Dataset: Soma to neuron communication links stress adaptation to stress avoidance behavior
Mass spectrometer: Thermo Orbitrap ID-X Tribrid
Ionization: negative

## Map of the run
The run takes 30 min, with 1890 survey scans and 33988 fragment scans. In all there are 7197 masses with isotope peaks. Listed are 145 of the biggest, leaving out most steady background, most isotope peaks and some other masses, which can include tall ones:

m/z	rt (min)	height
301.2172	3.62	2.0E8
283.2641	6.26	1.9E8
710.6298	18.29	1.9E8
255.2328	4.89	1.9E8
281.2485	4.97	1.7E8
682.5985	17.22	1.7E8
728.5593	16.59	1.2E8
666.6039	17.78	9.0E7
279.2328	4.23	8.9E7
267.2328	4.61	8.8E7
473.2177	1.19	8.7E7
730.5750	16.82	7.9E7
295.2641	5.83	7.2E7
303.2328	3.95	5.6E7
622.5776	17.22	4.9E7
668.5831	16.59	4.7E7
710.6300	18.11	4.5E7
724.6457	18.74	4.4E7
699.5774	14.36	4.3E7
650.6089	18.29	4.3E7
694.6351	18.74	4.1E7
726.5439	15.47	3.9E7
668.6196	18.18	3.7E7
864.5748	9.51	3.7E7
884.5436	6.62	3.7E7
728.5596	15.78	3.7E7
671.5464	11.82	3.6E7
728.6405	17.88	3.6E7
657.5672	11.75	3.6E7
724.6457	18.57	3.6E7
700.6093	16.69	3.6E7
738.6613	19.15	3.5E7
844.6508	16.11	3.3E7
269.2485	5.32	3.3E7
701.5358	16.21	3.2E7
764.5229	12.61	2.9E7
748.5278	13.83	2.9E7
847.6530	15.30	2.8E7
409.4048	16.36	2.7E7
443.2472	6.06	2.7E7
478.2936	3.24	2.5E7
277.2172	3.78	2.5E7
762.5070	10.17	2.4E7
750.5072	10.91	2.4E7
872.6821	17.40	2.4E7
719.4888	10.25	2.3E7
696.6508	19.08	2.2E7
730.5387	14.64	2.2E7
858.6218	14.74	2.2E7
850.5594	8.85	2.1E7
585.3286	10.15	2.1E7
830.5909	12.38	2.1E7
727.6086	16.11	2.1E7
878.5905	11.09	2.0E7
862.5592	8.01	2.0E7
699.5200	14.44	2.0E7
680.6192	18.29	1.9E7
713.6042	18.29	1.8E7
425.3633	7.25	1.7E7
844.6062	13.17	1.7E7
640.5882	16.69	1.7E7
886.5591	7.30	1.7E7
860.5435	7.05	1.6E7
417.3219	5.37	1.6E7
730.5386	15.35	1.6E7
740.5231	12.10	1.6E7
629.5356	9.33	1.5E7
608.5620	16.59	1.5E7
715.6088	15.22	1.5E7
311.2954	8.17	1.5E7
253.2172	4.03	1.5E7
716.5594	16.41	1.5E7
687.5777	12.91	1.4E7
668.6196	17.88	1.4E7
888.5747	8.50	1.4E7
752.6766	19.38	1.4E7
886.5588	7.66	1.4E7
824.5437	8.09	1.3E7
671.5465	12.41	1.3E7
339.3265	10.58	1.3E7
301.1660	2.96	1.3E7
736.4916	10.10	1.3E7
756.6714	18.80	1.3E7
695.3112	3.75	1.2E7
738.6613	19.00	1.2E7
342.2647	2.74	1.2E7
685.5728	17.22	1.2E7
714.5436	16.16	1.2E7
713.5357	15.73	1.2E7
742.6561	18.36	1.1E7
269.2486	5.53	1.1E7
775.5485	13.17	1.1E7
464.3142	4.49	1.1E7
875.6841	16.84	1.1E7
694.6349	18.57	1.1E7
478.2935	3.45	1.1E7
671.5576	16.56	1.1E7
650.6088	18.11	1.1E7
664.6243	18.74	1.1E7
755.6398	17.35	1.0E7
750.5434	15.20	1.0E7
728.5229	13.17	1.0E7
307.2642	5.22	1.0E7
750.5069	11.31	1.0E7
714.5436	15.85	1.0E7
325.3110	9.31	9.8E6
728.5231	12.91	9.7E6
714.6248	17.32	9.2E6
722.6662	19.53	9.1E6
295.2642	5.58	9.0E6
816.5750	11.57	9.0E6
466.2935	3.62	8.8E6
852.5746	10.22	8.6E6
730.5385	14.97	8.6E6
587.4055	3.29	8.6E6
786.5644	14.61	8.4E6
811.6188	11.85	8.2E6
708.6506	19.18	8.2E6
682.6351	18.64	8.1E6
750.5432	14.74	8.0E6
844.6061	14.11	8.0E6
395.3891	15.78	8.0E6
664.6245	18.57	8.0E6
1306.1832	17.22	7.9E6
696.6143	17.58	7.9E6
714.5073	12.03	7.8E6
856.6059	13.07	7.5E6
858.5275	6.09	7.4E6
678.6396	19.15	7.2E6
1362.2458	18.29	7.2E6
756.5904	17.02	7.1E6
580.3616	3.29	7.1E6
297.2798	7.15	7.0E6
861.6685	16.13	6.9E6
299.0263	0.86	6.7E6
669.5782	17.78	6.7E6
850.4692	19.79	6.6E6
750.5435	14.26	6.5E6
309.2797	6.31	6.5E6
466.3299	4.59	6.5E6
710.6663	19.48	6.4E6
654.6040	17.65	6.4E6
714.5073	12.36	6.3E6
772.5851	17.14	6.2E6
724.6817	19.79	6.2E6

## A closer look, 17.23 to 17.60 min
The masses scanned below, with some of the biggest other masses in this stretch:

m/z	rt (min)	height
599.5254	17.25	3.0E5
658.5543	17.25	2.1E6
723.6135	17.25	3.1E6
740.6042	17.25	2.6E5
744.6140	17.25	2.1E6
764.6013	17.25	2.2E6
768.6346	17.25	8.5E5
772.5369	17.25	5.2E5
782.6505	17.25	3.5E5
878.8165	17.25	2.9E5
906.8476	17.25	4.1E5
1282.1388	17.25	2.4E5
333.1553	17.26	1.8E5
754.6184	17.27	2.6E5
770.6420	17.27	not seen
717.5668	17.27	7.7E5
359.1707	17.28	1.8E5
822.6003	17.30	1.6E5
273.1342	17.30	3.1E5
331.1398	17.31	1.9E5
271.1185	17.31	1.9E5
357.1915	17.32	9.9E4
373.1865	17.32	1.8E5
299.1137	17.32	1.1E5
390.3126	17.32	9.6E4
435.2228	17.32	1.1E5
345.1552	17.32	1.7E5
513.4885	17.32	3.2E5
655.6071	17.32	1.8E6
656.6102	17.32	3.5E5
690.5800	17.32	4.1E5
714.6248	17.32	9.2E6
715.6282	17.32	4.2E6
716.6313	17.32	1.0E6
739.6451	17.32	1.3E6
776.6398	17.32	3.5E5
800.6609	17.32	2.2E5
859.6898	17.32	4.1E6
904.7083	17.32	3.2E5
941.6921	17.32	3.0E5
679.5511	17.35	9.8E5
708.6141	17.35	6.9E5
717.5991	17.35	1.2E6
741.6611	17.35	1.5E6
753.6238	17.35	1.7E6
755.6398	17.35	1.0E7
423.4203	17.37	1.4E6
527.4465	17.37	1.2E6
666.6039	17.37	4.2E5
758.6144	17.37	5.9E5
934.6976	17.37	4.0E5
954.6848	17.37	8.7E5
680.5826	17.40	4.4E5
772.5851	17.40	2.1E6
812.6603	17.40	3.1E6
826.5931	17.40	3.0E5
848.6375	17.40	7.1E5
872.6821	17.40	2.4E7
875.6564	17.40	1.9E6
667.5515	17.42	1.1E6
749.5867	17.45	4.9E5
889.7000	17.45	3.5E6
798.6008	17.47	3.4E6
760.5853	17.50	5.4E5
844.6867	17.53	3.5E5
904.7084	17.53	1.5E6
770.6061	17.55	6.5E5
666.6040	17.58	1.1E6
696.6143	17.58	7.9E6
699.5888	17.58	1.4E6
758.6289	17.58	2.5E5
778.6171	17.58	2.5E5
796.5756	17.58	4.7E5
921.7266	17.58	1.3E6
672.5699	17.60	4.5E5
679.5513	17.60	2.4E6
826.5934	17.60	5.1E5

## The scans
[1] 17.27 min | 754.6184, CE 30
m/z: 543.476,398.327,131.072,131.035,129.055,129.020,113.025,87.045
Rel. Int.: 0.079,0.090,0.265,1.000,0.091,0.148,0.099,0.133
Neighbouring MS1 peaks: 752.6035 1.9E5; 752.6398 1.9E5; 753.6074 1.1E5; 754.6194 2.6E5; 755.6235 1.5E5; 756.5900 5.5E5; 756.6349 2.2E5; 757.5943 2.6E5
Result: Tentative composition C44H84NO8-. Another ion of the same compound would help confirm this.
Assigned peaks:
87.045 C4H7O2-
113.025 C5H5O3-
129.020 C5H5O4-
129.055 C6H9O3-
131.035 C5H7O4-
131.072 C6H11O3-
398.327 C23H44NO4-

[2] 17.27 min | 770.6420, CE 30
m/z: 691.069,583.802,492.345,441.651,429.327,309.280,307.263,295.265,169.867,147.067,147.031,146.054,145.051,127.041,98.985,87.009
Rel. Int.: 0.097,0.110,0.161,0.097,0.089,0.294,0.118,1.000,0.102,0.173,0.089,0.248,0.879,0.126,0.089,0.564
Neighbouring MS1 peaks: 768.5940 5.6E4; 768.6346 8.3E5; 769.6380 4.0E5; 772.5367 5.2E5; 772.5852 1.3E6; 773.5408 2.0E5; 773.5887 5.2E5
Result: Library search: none. Formula: undetermined.

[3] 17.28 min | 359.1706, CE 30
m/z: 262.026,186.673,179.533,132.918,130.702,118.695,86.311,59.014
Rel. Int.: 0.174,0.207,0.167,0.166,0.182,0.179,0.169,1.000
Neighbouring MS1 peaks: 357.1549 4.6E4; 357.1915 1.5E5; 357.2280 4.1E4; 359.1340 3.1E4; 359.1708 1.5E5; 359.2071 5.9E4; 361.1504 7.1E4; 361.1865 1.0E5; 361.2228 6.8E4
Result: Tentative composition C17H27O8-. Much of the strong signal is not assigned to this ion.

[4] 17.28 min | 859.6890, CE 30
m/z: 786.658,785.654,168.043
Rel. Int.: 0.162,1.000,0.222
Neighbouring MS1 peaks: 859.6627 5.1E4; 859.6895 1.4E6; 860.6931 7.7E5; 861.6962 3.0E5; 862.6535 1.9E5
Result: [M+CH3COO]- of SM 41:1;O2, C46H93N2O6P.
Assigned peaks:
168.043 C4H11NO4P-
785.654 C45H90N2O6P- loss of C3H6O2

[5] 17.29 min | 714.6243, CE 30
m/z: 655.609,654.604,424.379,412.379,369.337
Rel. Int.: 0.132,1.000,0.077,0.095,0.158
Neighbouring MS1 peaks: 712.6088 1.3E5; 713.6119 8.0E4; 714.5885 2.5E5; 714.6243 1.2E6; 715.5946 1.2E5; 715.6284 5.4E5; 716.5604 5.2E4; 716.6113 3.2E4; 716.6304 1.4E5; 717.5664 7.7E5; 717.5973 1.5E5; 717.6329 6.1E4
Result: C42H84NO7-; most likely C40H81NO5 as [M+CH3COO]-. No structure assigned.
Assigned peaks:
369.337 C23H45O3-
412.379 C25H50NO3-
424.379 C26H50NO3-
654.604 C40H80NO5- loss of C2H4O2

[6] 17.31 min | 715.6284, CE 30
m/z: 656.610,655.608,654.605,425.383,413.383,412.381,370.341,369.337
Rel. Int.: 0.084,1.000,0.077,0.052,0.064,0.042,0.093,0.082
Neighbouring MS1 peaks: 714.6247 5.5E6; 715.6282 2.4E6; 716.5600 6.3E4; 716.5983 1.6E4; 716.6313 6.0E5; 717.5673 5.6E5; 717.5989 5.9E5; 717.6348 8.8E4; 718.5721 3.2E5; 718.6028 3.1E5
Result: Composition C42H84NO7-; not identified further. What was isolated is the M+1 isotope of that ion.

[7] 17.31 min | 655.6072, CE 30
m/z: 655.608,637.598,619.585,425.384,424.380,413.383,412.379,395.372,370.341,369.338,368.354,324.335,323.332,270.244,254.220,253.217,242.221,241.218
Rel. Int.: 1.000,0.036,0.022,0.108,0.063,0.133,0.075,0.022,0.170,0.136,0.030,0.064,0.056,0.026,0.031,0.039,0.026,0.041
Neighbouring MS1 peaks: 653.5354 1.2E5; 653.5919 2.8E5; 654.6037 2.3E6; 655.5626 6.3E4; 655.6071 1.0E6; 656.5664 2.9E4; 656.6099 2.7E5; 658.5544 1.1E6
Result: Composition C40H80NO5-; not identified further. What was isolated is the M+1 isotope of that ion.

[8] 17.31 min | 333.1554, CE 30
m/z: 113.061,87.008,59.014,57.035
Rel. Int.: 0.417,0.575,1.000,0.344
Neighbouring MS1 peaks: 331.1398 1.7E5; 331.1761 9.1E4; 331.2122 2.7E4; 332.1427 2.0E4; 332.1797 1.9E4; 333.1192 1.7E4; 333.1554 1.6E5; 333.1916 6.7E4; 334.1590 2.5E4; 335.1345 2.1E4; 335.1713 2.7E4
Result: Tentative composition C15H25O8-. A better scan would help confirm this.
Assigned peaks:
57.035 C3H5O-
59.014 C2H3O2-
87.008 C3H3O3-
113.061 C6H9O2-

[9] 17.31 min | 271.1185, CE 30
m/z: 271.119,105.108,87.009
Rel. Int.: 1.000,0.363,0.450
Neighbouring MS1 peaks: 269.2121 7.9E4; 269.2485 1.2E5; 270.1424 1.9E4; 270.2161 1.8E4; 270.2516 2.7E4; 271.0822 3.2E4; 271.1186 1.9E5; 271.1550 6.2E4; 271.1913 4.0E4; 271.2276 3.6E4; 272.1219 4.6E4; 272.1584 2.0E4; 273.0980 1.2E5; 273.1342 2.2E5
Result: Composition C13H19O6-; not identified further. A better scan would help confirm this.
Assigned peaks:
87.009 C3H3O3- loss of C10H16O3
271.119 precursor

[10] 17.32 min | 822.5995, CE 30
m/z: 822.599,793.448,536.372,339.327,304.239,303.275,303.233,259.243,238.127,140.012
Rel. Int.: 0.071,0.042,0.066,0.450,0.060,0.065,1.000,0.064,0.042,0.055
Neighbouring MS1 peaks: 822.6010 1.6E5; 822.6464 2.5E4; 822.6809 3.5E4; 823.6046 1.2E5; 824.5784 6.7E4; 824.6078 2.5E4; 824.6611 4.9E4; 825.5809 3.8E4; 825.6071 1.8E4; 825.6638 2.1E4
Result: [M-H]- of PE 20:4_22:0, C47H86NO8P (rule-based lipid annotation).
Assigned peaks:
140.012 C2H7NO4P-
259.243 C19H31-
303.233 C20H31O2-
339.327 C22H43O2-
536.372 C27H55NO7P-
822.599 precursor

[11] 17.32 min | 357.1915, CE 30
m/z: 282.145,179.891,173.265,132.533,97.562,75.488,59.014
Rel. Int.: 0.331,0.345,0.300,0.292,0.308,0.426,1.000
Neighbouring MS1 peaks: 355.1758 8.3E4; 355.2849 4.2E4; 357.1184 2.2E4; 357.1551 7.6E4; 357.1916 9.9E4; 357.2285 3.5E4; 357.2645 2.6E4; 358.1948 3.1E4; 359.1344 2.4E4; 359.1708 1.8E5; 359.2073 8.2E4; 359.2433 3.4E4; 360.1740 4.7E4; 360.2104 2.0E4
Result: Tentative composition C18H29O7-. Much of the strong signal is not assigned to this ion. The spectrum may be mixed.

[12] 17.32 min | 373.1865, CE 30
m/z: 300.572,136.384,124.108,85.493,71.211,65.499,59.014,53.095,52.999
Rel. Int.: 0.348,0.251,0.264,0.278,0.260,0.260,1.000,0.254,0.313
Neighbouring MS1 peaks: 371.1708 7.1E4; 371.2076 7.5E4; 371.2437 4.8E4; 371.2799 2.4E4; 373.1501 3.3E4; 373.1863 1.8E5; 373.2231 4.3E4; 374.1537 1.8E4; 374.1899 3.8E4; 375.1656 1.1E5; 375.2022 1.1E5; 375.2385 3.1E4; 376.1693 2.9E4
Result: Tentative composition C18H29O8-. Much of the strong signal is not assigned to this ion.

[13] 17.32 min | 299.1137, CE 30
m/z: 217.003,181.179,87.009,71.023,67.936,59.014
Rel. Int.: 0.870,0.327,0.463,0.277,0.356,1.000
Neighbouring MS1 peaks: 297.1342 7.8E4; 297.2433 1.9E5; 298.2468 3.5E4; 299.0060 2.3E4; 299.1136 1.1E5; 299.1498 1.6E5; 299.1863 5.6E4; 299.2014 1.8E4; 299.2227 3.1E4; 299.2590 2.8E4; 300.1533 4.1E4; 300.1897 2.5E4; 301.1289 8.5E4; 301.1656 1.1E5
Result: Tentative composition C14H19O7-. A better scan would help confirm this. The spectrum may be mixed.

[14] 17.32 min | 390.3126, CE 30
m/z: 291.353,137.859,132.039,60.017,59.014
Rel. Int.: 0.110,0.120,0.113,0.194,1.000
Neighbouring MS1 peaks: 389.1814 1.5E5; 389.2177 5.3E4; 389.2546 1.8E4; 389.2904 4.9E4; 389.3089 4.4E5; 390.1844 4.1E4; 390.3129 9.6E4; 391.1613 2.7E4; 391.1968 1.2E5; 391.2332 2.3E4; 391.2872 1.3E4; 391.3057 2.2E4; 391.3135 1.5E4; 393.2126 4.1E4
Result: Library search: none. Candidate ion formulas, none certain: C23H40N3O2-, score 0.09.

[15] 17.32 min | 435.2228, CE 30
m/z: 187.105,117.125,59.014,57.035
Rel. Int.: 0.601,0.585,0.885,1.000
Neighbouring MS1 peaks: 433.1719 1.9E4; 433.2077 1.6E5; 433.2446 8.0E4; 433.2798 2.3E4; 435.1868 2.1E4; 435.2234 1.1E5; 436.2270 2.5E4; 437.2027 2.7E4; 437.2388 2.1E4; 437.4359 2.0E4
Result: Tentative composition C20H35O10-. A better scan would help confirm this.
Assigned peaks:
57.035 C3H5O-
59.014 C2H3O2-

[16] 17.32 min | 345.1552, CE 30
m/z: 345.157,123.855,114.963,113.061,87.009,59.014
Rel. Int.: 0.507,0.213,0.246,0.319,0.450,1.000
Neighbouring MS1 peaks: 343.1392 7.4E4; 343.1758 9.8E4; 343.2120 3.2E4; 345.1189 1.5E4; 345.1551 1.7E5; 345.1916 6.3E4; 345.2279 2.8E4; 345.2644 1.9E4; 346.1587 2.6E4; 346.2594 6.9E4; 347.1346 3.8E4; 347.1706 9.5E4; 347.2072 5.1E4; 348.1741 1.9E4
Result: Tentative composition C16H25O8-.
Assigned peaks:
59.014 C2H3O2-
87.009 C3H3O3-
113.061 C6H9O2-
345.157 precursor

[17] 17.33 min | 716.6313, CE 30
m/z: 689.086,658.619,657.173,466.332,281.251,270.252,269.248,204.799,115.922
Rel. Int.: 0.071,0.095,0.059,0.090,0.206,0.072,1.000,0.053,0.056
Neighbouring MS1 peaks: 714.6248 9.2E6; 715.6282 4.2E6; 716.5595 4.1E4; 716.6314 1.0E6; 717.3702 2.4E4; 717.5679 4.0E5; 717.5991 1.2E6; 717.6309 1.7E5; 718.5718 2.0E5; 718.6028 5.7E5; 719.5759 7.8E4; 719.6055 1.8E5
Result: Likely the lipid Cer 40:0;O4 (C40H81NO5, [M+CH3COO]-). What was isolated is the M+2 isotope of that ion.

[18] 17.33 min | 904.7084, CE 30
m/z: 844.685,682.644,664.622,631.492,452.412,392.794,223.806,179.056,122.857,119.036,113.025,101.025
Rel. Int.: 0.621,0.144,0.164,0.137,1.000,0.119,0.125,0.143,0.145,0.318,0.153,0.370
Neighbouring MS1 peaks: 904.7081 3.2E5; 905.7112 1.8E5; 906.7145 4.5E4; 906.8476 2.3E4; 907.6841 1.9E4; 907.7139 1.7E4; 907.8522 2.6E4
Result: C50H98NO12-; most likely C48H95NO10 as [M+CH3COO]-. No structure assigned.

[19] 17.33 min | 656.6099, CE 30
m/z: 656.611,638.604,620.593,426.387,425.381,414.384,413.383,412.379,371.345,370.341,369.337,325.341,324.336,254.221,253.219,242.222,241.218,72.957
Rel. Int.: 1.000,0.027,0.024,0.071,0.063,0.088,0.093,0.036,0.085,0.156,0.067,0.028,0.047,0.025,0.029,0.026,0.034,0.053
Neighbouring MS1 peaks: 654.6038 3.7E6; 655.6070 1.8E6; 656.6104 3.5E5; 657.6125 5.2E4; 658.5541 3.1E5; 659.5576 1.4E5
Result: Composition C40H80NO5-; not identified further. What was isolated is the M+2 isotope of that ion.

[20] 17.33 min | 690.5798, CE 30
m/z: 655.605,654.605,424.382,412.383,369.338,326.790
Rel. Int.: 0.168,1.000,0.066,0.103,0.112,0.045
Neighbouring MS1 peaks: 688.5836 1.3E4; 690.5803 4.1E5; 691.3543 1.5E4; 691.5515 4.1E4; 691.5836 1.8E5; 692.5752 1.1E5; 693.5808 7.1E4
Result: Comes out with scan 5, and the two masses fit one molecule, C40H81NO5, as [M+CH3COO]- there and [M+Cl]- here. [M+Cl]- of Cer 40:0;O4, C40H81NO5.
Assigned peaks:
369.338 C23H45O3-
654.605 C40H80NO5- loss of HCl

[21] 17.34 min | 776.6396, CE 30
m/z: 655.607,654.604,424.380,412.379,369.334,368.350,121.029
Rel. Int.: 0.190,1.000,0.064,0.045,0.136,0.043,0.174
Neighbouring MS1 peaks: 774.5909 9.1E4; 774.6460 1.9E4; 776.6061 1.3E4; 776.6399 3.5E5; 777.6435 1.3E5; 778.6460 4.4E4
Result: Tentative composition C47H86NO7-.
Assigned peaks:
121.029 C7H5O2-
412.379 C25H50NO3-
424.380 C26H50NO3-
654.604 C40H80NO5- loss of C7H6O2

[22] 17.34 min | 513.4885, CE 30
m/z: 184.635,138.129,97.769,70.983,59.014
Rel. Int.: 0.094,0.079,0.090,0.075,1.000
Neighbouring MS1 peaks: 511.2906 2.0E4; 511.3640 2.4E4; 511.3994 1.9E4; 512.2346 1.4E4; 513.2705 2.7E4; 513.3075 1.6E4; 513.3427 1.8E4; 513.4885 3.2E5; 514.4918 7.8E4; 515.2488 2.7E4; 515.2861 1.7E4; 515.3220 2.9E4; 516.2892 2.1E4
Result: Tentative composition C32H65O4-.
Assigned peaks:
59.014 C2H3O2-

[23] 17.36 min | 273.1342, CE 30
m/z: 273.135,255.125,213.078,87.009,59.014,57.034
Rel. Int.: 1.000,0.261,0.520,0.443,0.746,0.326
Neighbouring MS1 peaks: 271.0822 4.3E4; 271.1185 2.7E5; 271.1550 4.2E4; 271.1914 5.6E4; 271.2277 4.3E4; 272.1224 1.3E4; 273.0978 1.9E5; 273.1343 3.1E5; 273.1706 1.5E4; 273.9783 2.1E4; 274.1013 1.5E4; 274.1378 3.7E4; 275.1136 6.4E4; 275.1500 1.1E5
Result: Composition C13H21O6-; not identified further.
Assigned peaks:
57.034 C3H5O-
59.014 C2H3O2-
87.009 C3H3O3- loss of C10H18O3
213.078 C10H13O5- loss of C3H8O
255.125 C13H19O5- loss of H2O
273.135 precursor

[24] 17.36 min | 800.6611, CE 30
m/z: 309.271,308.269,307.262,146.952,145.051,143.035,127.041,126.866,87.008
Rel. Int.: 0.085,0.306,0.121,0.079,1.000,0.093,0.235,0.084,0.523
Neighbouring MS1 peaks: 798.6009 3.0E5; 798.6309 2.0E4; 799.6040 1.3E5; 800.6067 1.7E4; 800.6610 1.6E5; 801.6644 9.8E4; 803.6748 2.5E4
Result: Tentative composition C46H90NO9-. Another ion of the same compound would help confirm this.
Assigned peaks:
87.008 C3H3O3-
143.035 C6H7O4-
145.051 C6H9O4-

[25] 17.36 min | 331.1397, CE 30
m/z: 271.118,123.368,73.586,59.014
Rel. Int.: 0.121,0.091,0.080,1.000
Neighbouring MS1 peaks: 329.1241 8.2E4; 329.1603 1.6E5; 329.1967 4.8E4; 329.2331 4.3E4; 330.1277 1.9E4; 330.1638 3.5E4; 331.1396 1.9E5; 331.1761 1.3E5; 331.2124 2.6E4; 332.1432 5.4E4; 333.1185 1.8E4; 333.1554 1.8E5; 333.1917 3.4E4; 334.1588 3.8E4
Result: Composition C15H23O8-; not identified further.
Assigned peaks:
59.014 C2H3O2-
271.118 C13H19O6- loss of C2H4O2

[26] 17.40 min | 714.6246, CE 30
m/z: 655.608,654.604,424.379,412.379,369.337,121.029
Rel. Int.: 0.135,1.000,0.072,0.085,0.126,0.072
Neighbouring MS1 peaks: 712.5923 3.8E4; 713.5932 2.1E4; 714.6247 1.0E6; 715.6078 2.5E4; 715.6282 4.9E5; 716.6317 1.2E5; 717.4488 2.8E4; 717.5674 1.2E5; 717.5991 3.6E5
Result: C42H84NO7-; most likely C40H81NO5 as [M+CH3COO]-. No structure assigned. Likely class: Sphingolipids.
Assigned peaks:
121.029 C7H5O2-
369.337 C23H45O3-
412.379 C25H50NO3-
424.379 C26H50NO3-
654.604 C40H80NO5- loss of C2H4O2

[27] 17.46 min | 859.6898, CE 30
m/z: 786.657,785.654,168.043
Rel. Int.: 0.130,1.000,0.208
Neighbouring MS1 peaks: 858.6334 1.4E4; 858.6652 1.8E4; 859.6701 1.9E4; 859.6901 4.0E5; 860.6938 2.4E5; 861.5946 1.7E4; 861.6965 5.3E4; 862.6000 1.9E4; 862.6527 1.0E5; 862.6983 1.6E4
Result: [M+CH3COO]- of SM 41:1;O2, C46H93N2O6P.
Assigned peaks:
168.043 C4H11NO4P-
785.654 C45H90N2O6P- loss of C3H6O2

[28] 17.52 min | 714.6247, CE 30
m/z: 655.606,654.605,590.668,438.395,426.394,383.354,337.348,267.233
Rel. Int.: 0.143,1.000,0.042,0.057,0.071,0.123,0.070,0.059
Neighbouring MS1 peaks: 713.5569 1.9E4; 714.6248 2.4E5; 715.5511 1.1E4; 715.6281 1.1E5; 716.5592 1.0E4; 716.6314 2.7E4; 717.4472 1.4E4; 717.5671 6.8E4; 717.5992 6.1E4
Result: Likely the lipid Cer 40:0;O4 (C40H81NO5, [M+CH3COO]-).
Assigned peaks:
267.233 C17H31O2-
337.348 C23H45O-
383.354 C24H47O3-
426.394 C26H52NO3-
438.395 C27H52NO3-
654.605 C40H80NO5- loss of C2H4O2

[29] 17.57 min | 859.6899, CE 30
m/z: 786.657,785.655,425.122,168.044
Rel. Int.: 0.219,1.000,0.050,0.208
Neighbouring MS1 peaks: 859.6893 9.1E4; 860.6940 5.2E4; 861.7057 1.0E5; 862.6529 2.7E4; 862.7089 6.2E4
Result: [M+CH3COO]- of SM 41:1;O2, C46H93N2O6P.
Assigned peaks:
168.044 C4H11NO4P-
785.655 C45H90N2O6P- loss of C3H6O2

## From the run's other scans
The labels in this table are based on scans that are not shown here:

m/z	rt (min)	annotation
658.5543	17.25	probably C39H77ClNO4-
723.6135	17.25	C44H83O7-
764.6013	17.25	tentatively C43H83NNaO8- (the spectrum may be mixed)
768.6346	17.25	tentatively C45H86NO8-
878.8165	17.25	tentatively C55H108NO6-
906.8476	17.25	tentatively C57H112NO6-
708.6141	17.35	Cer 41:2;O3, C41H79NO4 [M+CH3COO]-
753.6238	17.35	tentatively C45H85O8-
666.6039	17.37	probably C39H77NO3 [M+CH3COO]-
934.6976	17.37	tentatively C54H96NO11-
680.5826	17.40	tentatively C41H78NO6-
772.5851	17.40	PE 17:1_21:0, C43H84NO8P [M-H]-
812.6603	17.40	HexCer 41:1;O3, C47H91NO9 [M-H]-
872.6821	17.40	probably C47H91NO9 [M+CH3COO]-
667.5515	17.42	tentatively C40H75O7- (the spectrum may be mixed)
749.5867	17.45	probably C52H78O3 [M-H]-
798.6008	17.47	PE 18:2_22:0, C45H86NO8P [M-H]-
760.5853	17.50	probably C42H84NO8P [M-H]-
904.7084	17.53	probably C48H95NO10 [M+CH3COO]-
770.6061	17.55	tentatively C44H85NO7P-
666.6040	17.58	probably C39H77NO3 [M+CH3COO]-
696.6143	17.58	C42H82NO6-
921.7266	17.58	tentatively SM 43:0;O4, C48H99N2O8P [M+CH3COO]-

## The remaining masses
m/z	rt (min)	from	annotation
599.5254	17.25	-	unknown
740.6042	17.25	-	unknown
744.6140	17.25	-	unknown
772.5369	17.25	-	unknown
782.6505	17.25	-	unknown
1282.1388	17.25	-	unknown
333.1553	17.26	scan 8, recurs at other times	tentatively C15H25O8- (perhaps background, or a peak's tail)
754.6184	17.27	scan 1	tentatively C44H84NO8-
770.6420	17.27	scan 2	unknown
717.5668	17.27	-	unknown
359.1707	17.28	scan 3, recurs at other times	tentatively C17H27O8- (the spectrum may be mixed) (perhaps background, or a peak's tail)
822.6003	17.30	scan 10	PE 20:4_22:0, C47H86NO8P [M-H]-
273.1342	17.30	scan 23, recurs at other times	C13H21O6- (perhaps background, or a peak's tail)
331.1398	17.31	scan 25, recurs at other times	C15H23O8- (perhaps background, or a peak's tail)
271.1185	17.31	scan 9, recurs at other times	probably C13H19O6- (perhaps background, or a peak's tail)
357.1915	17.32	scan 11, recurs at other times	tentatively C18H29O7- (the spectrum may be mixed) (perhaps background, or a peak's tail)
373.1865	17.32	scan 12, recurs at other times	tentatively C18H29O8- (the spectrum may be mixed) (perhaps background, or a peak's tail)
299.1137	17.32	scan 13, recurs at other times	tentatively C14H19O7- (the spectrum may be mixed) (perhaps background, or a peak's tail)
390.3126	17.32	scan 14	unknown
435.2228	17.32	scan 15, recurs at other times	tentatively C20H35O10- (perhaps background, or a peak's tail)
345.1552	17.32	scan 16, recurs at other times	tentatively C16H25O8- (perhaps background, or a peak's tail)
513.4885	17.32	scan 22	tentatively C32H65O4-
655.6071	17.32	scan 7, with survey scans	probably an isotope peak of 654.6037
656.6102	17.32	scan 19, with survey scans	probably an isotope peak of 654.6037
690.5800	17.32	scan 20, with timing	probably [M+Cl]- of the molecule that gives 714.6248 (likely Cer 40:0;O4)
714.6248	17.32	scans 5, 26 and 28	likely Cer 40:0;O4, C40H81NO5 [M+CH3COO]-
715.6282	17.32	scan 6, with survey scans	probably an isotope peak of 714.6248
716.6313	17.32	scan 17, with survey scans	probably an isotope peak of 714.6248
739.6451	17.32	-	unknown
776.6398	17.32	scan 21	tentatively C47H86NO7-
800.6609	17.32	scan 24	tentatively C46H90NO9-
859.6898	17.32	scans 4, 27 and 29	SM 41:1;O2, C46H93N2O6P [M+CH3COO]-
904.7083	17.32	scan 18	probably C48H95NO10 [M+CH3COO]-
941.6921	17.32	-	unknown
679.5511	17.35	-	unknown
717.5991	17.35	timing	probably [M+NO3]- of the molecule that gives 714.6248 (likely Cer 40:0;O4)
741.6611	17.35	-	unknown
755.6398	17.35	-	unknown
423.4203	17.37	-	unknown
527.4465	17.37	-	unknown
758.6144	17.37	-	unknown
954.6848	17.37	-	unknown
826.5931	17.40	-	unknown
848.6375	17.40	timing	probably [M+Cl]- of the molecule that gives 812.6603 (HexCer 41:1;O3)
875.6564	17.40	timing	probably [M+NO3]- of the molecule that gives 812.6603 (HexCer 41:1;O3)
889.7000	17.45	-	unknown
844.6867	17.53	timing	probably [M-H]- of the molecule that gives 904.7084 (C48H95NO10)
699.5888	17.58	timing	probably [M+NO3]- of the molecule that gives 696.6143 (C40H79NO4)
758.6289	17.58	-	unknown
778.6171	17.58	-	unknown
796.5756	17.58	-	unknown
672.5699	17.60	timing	probably [M+Cl]- of the molecule that gives 696.6143 (C40H79NO4)
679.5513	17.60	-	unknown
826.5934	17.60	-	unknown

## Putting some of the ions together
- At 17.32 min, 3 masses probably come from one molecule, likely Cer 40:0;O4 (C40H81NO5): 714.6248 [M+CH3COO]-, 690.5800 [M+Cl]- and 717.5991 [M+NO3]-.
- At 17.40 min, 3 masses probably come from one molecule, HexCer 41:1;O3 (C47H91NO9): 812.6603 [M-H]-, 848.6375 [M+Cl]- and 875.6564 [M+NO3]-.
- At 17.53 min, 2 masses probably come from one molecule, C48H95NO10: 904.7084 [M+CH3COO]- and 844.6867 [M-H]-.
- At 17.58 min, 3 masses probably come from one molecule, C40H79NO4: 696.6143 [M+CH3COO]-, 672.5699 [M+Cl]- and 699.5888 [M+NO3]-.